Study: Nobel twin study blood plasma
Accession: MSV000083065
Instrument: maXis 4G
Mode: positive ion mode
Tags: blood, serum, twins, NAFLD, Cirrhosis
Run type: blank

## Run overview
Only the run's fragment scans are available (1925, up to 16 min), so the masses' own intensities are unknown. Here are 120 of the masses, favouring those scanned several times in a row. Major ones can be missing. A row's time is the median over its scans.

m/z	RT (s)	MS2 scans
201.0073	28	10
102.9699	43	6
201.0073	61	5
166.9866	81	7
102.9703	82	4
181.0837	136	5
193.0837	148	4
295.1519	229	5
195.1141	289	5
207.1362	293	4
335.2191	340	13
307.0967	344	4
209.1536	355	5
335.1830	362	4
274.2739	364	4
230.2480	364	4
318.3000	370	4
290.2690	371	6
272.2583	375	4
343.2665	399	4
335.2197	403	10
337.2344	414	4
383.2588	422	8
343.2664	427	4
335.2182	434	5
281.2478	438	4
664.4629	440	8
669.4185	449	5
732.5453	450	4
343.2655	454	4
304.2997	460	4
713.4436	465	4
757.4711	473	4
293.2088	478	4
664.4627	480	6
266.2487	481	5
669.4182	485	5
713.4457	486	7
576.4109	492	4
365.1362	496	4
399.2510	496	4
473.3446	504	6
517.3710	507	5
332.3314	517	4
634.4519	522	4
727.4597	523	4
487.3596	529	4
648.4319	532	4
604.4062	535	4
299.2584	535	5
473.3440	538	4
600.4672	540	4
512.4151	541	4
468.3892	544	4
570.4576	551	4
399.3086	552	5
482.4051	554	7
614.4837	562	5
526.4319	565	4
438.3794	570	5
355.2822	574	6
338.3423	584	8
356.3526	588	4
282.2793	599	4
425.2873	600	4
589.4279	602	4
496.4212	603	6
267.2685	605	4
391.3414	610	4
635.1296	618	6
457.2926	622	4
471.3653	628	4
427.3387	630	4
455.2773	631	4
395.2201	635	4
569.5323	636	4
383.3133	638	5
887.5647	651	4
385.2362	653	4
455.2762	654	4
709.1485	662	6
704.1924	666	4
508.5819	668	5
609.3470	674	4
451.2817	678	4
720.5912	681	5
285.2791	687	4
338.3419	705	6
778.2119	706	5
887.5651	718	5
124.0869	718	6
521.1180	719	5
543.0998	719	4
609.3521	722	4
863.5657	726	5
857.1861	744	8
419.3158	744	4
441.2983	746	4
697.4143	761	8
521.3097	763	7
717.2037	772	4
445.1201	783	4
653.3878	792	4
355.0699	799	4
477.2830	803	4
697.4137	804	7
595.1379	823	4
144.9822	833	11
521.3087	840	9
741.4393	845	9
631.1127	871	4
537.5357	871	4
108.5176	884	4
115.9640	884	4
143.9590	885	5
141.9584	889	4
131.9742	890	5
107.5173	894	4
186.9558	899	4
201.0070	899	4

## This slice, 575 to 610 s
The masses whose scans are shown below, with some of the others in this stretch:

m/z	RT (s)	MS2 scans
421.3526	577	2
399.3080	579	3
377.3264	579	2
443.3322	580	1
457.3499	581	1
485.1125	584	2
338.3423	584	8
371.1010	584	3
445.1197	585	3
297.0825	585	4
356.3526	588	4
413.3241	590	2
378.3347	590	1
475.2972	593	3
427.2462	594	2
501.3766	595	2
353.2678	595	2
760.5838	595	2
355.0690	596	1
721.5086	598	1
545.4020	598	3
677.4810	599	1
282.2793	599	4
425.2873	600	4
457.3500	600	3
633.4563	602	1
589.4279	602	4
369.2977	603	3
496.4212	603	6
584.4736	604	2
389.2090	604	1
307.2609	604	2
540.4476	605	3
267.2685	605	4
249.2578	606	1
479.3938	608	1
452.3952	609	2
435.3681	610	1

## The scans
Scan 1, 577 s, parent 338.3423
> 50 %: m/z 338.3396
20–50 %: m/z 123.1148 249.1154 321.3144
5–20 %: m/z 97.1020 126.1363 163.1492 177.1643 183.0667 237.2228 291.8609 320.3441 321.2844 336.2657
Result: Best ion formula, uncertain: C22H44NO+.

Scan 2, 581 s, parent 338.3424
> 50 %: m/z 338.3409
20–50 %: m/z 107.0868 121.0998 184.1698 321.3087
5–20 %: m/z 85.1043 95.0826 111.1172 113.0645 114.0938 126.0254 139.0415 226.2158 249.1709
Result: Best ion formula, uncertain: C22H44NO+. Some main peaks are unassigned, so the spectrum may be mixed.

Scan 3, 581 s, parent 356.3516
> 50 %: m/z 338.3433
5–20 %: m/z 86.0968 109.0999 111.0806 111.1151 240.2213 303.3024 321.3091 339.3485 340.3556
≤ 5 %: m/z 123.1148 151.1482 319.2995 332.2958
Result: Likely formula C22H45NO2 ([M+H]+, ion C22H46NO2+).
Peak formulas, by exact mass:
- 338.3433 C22H44NO+ loss of H2O
- 151.1482 C11H19+
- 111.0806 C7H11O+
- 86.0968 C5H12N+

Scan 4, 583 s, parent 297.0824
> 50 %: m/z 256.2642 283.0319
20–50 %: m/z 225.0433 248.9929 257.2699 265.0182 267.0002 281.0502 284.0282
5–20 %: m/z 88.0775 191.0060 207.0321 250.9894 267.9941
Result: Unassigned.

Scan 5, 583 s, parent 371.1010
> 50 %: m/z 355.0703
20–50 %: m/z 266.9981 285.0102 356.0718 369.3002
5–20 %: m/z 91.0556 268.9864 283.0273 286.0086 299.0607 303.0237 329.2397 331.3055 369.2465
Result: Unknown.

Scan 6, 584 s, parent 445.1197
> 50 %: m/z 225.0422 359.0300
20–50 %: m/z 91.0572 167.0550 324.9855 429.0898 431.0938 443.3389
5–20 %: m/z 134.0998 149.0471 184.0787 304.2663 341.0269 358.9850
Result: Best ion formula, uncertain: C20H26KN2O5S+.

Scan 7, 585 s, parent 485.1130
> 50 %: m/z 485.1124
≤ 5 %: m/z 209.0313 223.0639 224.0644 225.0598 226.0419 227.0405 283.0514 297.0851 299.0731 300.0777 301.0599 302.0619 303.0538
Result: Reads as siloxane background ion.

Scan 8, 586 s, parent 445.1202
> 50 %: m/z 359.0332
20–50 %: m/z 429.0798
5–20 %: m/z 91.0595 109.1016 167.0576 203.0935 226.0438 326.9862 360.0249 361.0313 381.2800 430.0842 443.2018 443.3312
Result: Tentatively alacepril, CC(=O)SCC(C)C(=O)N1CCCC1C(=O)NC(Cc1ccccc1)C(=O)O or a related isomer (C20H26N2O5S, [M+K]+). This scan alone may not settle the call.
Peak formulas, by exact mass:
- 359.0332 C16H16KO5S+ loss of C4H10N2
- 226.0438 C14H10OS+•
- 203.0935 C10H16KN2+
- 167.0576 C6H12KN2O+
- 109.1016 C8H13+

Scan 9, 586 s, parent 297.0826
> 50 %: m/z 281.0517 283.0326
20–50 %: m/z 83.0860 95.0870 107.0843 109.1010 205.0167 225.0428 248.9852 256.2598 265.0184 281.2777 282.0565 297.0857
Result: By mass alone: 83.0860 C6H11+.

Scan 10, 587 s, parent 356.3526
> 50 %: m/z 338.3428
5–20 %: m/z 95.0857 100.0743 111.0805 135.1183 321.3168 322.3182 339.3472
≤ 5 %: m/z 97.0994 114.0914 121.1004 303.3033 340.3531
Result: Likely formula C22H45NO2 ([M+H]+, ion C22H46NO2+). Class: Fatty Acyls.
Peak formulas, by exact mass:
- 338.3428 C22H44NO+ loss of H2O
- 321.3168 C22H41O+ loss of H2O + NH3
- 303.3033 C22H39+ loss of 2 H2O + NH3
- 121.1004 C9H13+
- 114.0914 C6H12NO+
- 111.0805 C7H11O+
- 95.0857 C7H11+

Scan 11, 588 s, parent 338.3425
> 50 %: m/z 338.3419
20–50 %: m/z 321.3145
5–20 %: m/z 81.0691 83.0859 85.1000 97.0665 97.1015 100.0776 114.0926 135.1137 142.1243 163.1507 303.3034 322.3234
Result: Comes out with scan 3, and the two masses fit one molecule, C22H45NO2, as [M+H]+ there and [M+H-H2O]+ here. The ion is then C22H44NO+.
Peak formulas, by exact mass:
- 338.3419 precursor
- 321.3145 C22H41O+ loss of NH3
- 303.3034 C22H39+ loss of H2O + NH3
- 97.1015 C7H13+
- 83.0859 C6H11+
- 81.0691 C6H9+

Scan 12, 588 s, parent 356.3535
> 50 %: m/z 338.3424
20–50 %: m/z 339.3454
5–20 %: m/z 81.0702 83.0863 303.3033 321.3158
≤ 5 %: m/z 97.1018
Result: Likely formula C22H45NO2 ([M+H]+, ion C22H46NO2+).
Peak formulas, by exact mass:
- 338.3424 C22H44NO+ loss of H2O
- 321.3158 C22H41O+ loss of H2O + NH3
- 303.3033 C22H39+ loss of 2 H2O + NH3
- 97.1018 C7H13+
- 83.0863 C6H11+
- 81.0702 C6H9+

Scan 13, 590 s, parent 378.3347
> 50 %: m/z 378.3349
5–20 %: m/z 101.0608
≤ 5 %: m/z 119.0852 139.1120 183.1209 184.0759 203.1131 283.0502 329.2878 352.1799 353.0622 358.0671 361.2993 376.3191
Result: Elutes with scan 3, and together they fit one molecule, C22H45NO2, as [M+H]+ there and [M+Na]+ here. Going by this scan only: By mass alone: 139.1120 C9H15O+, 119.0852 C9H11+.

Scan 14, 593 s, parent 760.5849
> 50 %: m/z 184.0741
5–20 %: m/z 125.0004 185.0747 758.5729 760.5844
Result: phosphatidylcholine; PC 34:1; C42H82NO8P; [M+H]+.
Peak formulas, by exact mass:
- 760.5844 precursor
- 184.0741 C5H15NO4P+
- 125.0004 C2H6O4P+

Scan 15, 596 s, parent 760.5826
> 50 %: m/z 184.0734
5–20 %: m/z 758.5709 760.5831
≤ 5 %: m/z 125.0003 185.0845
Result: Lipid: PC 34:1 (C42H82NO8P, [M+H]+). Sum composition; the individual chains are not resolved.
Peak formulas, by exact mass:
- 760.5831 precursor
- 184.0734 C5H15NO4P+
- 125.0003 C2H6O4P+

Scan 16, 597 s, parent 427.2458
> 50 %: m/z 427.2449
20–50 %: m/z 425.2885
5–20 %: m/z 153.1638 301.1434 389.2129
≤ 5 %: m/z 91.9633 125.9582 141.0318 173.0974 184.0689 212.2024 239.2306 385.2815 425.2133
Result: By mass alone: 153.1638 C11H21+.

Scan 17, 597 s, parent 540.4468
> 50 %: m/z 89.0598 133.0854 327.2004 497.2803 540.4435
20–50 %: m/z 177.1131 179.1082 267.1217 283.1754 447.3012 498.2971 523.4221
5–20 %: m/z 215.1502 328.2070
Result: Likely formula C28H58O8 ([M+NH4]+, ion C28H62NO8+).

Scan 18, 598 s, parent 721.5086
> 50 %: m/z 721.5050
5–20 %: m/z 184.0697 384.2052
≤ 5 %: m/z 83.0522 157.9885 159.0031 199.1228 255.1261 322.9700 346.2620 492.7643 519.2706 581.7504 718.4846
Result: No confident match or formula.

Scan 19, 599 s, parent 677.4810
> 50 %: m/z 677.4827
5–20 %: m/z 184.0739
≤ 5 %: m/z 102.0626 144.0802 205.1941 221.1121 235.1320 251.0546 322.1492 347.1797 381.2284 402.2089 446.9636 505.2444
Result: By mass alone: 144.0802 C10H10N+.

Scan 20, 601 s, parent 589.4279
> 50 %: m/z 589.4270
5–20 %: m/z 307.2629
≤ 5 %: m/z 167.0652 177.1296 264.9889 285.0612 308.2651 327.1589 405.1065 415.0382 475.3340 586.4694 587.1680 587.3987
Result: Best ion formula, uncertain: C30H62NaO9+. This ion alone may not settle the call.

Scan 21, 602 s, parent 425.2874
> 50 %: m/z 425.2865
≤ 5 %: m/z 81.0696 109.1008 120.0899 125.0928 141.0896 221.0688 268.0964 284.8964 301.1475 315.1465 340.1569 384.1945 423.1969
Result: Tentatively Span 40, CCCCCCCCCCCCCCCC(=O)OCC(O)C1OCC(O)C1O or a related isomer (C22H42O6, [M+Na]+).

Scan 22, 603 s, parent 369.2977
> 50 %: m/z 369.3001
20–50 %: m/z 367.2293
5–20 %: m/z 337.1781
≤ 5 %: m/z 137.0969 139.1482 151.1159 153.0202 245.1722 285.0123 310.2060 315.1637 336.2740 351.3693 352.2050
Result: By mass alone: 139.1482 C10H19+, 137.0969 C9H13O+.

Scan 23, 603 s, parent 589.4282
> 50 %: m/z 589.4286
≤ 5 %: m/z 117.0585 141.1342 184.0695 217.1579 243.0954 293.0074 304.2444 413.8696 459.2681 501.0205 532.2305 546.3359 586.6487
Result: Not annotated.

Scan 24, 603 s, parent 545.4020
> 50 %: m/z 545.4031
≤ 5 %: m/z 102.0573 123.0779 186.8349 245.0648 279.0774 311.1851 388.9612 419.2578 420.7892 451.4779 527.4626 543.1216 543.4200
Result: Best ion formula, uncertain: C28H58NaO8+. This ion alone may not settle the call.

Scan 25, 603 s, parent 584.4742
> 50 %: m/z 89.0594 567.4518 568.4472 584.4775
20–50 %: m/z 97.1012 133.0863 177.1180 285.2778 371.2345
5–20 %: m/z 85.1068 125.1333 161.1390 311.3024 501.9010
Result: By mass alone: 161.1390 C6H17N4O+, 133.0863 C6H13O3+, 125.1333 C9H17+, 97.1012 C7H13+, 89.0594 C4H9O2+. Often a marker: 133.0863 (polyethylene glycol unit), 89.0594 (polyethylene glycol unit); isomers are possible.

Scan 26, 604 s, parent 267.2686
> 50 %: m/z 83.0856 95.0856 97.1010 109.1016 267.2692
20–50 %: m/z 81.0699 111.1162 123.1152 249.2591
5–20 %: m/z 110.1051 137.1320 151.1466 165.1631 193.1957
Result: Ion formula C18H35O+; adduct and structure open.
Peak formulas, by exact mass:
- 267.2692 precursor
- 193.1957 C14H25+ loss of C4H10O
- 165.1631 C12H21+
- 137.1320 C10H17+
- 111.1162 C8H15+
- 109.1016 C8H13+
- 97.1010 C7H13+
- 95.0856 C7H11+
- 83.0856 C6H11+
- 81.0699 C6H9+

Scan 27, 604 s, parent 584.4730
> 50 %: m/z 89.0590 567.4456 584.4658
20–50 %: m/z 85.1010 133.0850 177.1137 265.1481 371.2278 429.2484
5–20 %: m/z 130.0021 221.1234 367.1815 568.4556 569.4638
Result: Precursor loses NH3 to 567.4456. By mass alone: 89.0590 C4H9O2+, 85.1010 C6H13+. Often a marker: 89.0590 (polyethylene glycol unit); isomers are possible.

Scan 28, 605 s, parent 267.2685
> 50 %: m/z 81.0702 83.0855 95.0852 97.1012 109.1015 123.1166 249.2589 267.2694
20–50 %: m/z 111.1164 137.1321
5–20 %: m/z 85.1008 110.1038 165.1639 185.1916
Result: Ion formula C18H35O+; adduct and structure open.
Peak formulas, by exact mass:
- 267.2694 precursor
- 249.2589 C18H33+ loss of H2O
- 165.1639 C12H21+
- 137.1321 C10H17+
- 123.1166 C9H15+
- 111.1164 C8H15+
- 109.1015 C8H13+
- 97.1012 C7H13+
- 95.0852 C7H11+
- 85.1008 C6H13+
- 83.0855 C6H11+
- 81.0702 C6H9+

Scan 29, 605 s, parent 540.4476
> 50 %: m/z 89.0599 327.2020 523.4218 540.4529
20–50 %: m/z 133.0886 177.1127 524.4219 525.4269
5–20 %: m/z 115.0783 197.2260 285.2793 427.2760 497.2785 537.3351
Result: Precursor loses NH3 to 523.4218. By mass alone: 89.0599 C4H9O2+. Often a marker: 89.0599 (polyethylene glycol unit); isomers are possible.

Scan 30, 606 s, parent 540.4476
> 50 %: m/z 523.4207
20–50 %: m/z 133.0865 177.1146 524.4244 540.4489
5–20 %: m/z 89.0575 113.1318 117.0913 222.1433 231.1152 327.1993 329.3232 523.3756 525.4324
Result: Best ion formula, uncertain: C28H62NO8+.
Peak formulas, by exact mass:
- 540.4489 precursor
- 523.4207 C28H59O8+ loss of NH3
- 117.0913 C6H13O2+
- 113.1318 C8H17+

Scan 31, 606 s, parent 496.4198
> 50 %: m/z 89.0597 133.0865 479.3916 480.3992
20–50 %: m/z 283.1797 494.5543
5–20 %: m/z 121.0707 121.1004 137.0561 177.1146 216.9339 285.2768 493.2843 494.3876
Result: Best ion formula, uncertain: C26H58NO7+.

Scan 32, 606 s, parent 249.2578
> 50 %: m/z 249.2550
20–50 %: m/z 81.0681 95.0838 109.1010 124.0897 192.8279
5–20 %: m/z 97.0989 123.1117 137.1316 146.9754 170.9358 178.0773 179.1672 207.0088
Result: By mass alone: 137.1316 C10H17+, 109.1010 C8H13+.

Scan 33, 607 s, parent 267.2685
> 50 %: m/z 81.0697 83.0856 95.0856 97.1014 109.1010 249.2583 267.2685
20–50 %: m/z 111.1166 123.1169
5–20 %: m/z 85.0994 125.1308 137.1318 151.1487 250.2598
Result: Ion formula C18H35O+; adduct and structure open.
Peak formulas, by exact mass:
- 267.2685 precursor
- 249.2583 C18H33+ loss of H2O
- 151.1487 C11H19+
- 137.1318 C10H17+
- 123.1169 C9H15+
- 111.1166 C8H15+
- 109.1010 C8H13+
- 97.1014 C7H13+
- 95.0856 C7H11+
- 83.0856 C6H11+
- 81.0697 C6H9+

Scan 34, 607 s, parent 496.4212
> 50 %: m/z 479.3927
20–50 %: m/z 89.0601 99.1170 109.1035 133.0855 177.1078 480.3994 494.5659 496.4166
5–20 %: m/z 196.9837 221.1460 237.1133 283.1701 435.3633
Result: Likely formula C26H54O7 ([M+NH4]+, ion C26H58NO7+).

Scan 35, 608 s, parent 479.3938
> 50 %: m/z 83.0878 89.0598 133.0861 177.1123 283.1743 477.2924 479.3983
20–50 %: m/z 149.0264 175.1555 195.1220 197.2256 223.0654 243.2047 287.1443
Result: Elutes with scan 34, and the two masses fit one molecule, C26H54O7, as [M+NH4]+ there and [M+H]+ here. Going by this scan only: Tentative formulas, best first: C26H55O7+ 0.10. By mass alone: 133.0861 C6H13O3+, 89.0598 C4H9O2+. Often a marker: 133.0861 (polyethylene glycol unit), 89.0598 (polyethylene glycol unit); isomers are possible.

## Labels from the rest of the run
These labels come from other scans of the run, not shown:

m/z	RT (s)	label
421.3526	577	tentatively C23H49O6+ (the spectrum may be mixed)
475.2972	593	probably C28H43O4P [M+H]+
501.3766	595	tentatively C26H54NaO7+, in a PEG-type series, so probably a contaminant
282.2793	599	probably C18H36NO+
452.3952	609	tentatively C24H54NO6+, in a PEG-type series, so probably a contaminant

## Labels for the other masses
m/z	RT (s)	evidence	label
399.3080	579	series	likely an ethoxylated polymer, in a series with steps of C2H4O
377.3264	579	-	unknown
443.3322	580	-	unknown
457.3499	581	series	likely an ethoxylated polymer, in a series with steps of C2H4O
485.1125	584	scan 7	probably a siloxane background ion
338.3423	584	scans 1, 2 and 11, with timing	probably [M+H-H2O]+ of the molecule that gives 356.3526 (C22H45NO2)
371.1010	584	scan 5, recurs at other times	unknown (perhaps background, or a peak's tail)
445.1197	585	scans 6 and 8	tentatively alacepril or an isomer, C20H26N2O5S [M+K]+
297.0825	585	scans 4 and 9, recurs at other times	unknown (perhaps background, or a peak's tail)
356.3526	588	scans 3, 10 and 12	probably C22H45NO2 [M+H]+
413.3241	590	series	likely an ethoxylated polymer, in a series with steps of C2H4O
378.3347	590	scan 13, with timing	probably [M+Na]+ of the molecule that gives 356.3526 (C22H45NO2)
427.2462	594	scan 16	unknown
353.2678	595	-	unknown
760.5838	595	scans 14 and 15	PC 34:1, C42H82NO8P [M+H]+
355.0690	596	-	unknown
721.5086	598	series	likely an ethoxylated polymer, in a series with steps of C2H4O
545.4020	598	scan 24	tentatively C28H58NaO8+, in a PEG-type series, so probably a contaminant
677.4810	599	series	likely an ethoxylated polymer, in a series with steps of C2H4O
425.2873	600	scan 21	tentatively Span 40 or an isomer, C22H42O6 [M+Na]+, usually a lab contaminant
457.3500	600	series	likely an ethoxylated polymer, in a series with steps of C2H4O
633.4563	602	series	likely an ethoxylated polymer, in a series with steps of C2H4O
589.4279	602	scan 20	tentatively C30H62NaO9+, in a PEG-type series, so probably a contaminant
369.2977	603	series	likely an ethoxylated polymer, in a series with steps of C2H4O
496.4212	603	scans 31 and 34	probably C26H54O7 [M+NH4]+, in a PEG-type series, so probably a contaminant
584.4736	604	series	likely an ethoxylated polymer, in a series with steps of C2H4O
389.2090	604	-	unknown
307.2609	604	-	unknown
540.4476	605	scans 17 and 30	probably C28H58O8 [M+NH4]+, in a PEG-type series, so probably a contaminant
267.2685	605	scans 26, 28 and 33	C18H35O+
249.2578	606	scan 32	unknown
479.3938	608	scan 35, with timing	probably [M+H]+ of the molecule that gives 496.4212 (C26H54O7), in a PEG-type series, so probably a contaminant
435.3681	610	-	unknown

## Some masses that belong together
- At 588 s, 3 masses probably come from one molecule, C22H45NO2: 356.3526 [M+H]+, 378.3347 [M+Na]+ and 338.3423 [M+H-H2O]+.
- At 603 s, 2 masses probably come from one molecule, C26H54O7, in a PEG-type series, so probably a contaminant: 496.4212 [M+NH4]+ and 479.3938 [M+H]+.